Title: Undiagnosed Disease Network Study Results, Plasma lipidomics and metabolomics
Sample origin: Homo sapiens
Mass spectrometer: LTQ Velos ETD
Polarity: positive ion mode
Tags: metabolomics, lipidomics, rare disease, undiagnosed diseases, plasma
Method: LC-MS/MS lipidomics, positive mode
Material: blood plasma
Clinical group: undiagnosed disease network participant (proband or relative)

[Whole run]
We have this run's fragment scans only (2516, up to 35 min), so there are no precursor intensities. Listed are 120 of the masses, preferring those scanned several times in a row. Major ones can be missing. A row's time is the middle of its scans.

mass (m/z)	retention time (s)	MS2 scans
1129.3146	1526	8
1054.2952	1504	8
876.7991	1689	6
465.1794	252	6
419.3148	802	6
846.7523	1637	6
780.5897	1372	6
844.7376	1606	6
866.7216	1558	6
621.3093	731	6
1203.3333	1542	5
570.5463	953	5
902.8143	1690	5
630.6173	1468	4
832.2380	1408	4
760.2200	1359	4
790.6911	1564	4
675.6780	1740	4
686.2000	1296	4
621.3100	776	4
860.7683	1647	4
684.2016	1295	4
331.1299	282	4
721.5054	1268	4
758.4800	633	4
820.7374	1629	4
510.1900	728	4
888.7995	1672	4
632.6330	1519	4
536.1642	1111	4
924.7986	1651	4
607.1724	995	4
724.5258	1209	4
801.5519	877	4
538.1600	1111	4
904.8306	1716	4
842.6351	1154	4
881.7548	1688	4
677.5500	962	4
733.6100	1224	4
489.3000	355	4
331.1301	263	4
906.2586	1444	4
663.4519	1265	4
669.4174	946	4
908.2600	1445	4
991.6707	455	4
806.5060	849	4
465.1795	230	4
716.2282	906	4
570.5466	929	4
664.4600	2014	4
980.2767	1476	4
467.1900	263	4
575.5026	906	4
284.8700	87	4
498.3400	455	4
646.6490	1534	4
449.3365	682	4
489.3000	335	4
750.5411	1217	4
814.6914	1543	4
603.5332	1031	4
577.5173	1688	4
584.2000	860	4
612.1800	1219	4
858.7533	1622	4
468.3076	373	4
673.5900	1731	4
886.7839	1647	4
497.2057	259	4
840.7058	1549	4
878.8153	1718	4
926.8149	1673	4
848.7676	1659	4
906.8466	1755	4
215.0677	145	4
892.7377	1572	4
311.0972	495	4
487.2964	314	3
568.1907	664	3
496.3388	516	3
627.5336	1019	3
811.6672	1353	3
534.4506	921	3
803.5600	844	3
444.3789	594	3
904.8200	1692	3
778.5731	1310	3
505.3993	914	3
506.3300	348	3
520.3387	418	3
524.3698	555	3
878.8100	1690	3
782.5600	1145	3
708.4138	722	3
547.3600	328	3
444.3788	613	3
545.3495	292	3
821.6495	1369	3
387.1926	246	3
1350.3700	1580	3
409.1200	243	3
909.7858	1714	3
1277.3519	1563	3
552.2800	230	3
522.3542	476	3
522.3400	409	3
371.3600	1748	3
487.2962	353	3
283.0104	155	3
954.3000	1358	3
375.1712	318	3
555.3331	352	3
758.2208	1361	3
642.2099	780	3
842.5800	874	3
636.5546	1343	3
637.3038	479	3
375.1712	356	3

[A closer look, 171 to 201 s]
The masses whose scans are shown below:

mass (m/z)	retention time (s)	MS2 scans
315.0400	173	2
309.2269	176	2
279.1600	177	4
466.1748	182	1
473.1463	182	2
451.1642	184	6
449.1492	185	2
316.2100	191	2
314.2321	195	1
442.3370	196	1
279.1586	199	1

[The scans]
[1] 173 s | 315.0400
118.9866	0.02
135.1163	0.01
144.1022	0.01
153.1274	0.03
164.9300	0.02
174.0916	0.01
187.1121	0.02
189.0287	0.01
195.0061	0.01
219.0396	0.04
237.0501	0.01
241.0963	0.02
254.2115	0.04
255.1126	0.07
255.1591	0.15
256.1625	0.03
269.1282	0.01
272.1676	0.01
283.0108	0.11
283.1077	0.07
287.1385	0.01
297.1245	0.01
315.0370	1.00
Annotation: Formula: undetermined. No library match.

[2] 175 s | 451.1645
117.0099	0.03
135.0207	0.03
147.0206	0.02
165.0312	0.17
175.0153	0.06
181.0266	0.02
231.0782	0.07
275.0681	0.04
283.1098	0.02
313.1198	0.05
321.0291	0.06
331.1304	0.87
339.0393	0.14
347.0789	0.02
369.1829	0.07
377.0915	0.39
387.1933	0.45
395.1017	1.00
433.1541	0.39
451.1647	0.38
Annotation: Neutral losses: H2O to 433.1541, C4H8 to 395.1017. Formula candidates: C19H33O8P2+, score 0.34. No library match.

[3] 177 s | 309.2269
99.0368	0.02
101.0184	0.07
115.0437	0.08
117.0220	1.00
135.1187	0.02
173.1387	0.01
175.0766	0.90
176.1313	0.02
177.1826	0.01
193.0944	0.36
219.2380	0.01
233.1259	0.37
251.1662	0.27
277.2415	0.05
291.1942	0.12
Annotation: Ion formula C15H33O6+; adduct and structure open. This scan alone may not settle the call. Some main peaks are unassigned, so the spectrum may be mixed.

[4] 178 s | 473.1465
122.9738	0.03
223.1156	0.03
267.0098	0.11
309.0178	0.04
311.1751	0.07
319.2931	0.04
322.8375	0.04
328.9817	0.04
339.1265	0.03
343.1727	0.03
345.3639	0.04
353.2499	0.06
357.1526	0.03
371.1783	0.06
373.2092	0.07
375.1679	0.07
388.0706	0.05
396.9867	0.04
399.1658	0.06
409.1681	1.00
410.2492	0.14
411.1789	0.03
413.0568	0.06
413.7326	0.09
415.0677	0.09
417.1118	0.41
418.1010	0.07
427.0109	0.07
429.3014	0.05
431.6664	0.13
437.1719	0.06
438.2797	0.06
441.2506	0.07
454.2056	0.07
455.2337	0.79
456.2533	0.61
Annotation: Best ion formula, uncertain: C24H26ClN2O6+.

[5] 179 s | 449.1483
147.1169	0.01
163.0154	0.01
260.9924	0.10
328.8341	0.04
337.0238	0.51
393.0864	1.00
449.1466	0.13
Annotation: Neutral losses: C4H8 to 393.0864. Formula candidates: C19H31O8P2+, score 0.39; C24H27NaO5P+, score 0.09. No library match.

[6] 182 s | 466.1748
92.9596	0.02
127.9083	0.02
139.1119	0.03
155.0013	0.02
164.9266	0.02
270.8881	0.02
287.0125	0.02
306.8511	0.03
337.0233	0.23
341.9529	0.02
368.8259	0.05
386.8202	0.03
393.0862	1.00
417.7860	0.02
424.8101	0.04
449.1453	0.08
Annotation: Formula candidates: C28H24N3O4+, score 0.69. The first would be C28H23N3O4 as [M+H]+. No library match.

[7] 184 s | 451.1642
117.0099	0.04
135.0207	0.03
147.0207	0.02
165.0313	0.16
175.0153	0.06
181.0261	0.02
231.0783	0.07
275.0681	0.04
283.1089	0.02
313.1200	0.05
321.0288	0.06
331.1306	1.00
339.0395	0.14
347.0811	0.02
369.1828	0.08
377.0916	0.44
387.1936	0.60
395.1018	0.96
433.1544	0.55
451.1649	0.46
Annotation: Neutral losses: H2O to 433.1544, C4H8 to 395.1018. Formula candidates: C19H33O8P2+, score 0.37. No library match.

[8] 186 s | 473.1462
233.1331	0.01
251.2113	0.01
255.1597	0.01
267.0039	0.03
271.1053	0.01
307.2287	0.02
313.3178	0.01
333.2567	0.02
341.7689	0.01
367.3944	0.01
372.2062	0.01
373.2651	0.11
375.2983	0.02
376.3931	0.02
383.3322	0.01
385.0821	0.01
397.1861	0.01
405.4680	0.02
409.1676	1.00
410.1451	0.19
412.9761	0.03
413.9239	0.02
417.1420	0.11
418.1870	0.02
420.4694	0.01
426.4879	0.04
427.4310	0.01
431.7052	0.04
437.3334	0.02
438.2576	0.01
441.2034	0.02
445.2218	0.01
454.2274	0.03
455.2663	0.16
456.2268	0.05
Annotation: Best ion formula, uncertain: C24H26ClN2O6+.

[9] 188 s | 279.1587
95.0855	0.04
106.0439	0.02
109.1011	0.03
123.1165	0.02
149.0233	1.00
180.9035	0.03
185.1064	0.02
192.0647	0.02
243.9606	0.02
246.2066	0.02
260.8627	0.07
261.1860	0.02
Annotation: [M+H]+ of C16H22O4; a weak lead is Dibutyl phthalate, CCCCOC(=O)c1ccccc1C(=O)OCCCC or something close to it. Estimated probability 0.51. Likely class: Benzene and substituted derivatives.
Fragment ions: 149.0233 C8H5O3+

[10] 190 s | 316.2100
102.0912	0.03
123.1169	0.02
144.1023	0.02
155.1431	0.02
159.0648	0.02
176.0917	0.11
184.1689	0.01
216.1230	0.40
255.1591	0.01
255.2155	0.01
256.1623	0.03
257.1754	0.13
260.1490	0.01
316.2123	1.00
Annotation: Likely formula C16H29NO5 ([M+H]+, ion C16H30NO5+). Estimated probability 0.77.
Fragment ions: 316.2123 C16H30NO5+ precursor | 257.1754 C14H25O4+ (loss of C2H5NO) | 216.1230 C10H18NO4+ | 176.0917 C7H14NO4+ | 159.0648 C7H11O4+ | 155.1431 C10H19O+ | 144.1023 C7H14NO2+ | 123.1169 C9H15+ | 102.0912 C5H12NO+
Structure candidates for C16H29NO5 [M+H]+, most likely first: COC(=O)CCC(=O)OCCN1C(C)(C)CC(O)CC1(C)C 37% | C=C(CC(=O)OC)OOCCN1C(C)(C)CC(O)CC1(C)C 17% | other 46%

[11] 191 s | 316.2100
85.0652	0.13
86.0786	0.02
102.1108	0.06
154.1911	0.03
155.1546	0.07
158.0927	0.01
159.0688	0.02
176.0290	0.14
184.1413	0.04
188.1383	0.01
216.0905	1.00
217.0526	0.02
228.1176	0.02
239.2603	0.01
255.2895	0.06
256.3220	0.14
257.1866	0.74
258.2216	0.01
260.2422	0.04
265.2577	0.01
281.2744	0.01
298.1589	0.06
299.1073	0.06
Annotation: Best ion formula, uncertain: C16H30NO5+. This scan alone may not settle the call. Some main peaks are unassigned, so the spectrum may be mixed.

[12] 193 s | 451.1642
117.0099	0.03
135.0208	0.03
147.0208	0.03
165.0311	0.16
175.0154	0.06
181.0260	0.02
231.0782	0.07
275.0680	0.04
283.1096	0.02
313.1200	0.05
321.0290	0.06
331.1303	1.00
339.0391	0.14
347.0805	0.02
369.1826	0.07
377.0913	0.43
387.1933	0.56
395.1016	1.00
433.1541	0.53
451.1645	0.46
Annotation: Neutral losses: H2O to 433.1541, C4H8 to 395.1016. Formula candidates: C19H33O8P2+, score 0.39. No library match.

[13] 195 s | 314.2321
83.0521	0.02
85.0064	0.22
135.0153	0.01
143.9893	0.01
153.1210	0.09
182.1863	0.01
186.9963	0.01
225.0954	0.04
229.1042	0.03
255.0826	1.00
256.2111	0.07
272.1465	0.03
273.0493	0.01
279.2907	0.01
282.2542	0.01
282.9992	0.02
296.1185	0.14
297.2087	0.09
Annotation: Best ion formula, uncertain: C17H32NO4+. This scan alone may not settle the call. Some main peaks are unassigned, so the spectrum may be mixed.

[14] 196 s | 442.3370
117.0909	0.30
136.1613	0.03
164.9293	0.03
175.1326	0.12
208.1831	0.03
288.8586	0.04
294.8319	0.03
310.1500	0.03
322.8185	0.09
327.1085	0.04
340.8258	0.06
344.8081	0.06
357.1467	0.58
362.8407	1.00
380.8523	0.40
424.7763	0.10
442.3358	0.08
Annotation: Best ion formula, uncertain: C21H48NO8+. Some main peaks are unassigned, so the spectrum may be mixed.

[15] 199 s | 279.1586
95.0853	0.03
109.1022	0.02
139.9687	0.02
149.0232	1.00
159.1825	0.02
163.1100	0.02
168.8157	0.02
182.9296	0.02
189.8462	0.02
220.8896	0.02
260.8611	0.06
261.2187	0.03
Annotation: Likely formula C16H22O4 ([M+H]+, ion C16H23O4+). This scan alone may not settle the call. Estimated probability 0.72.
Fragment ions: 149.0232 C8H5O3+
Structure candidates for C16H22O4 [M+H]+, most likely first: Dibutyl phthalate, CCCCOC(=O)c1ccccc1C(=O)OCCCC 25% | Diisobutyl phthalate, CC(C)COC(=O)c1ccccc1C(=O)OCC(C)C 6% | Octyl hydrogen phthalate, CCCCCCCCOC(=O)c1ccccc1C(=O)O 6% | other 63%

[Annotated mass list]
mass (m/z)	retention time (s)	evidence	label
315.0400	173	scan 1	not assigned
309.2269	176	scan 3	probably C15H33O6+ (the spectrum may be mixed)
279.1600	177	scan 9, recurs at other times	tentatively Dibutyl phthalate or an isomer, C16H22O4 [M+H]+, usually a lab contaminant (perhaps background, or a peak's tail)
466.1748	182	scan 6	not assigned
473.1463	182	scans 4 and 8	tentatively C24H26ClN2O6+
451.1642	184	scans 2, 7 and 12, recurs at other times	not assigned (perhaps background, or a peak's tail)
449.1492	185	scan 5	not assigned
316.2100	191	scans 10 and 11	probably C16H29NO5 [M+H]+
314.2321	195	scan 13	tentatively C17H32NO4+ (the spectrum may be mixed)
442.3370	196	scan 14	tentatively C21H48NO8+ (the spectrum may be mixed)
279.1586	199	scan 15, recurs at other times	probably C16H22O4 [M+H]+ (perhaps background, or a peak's tail)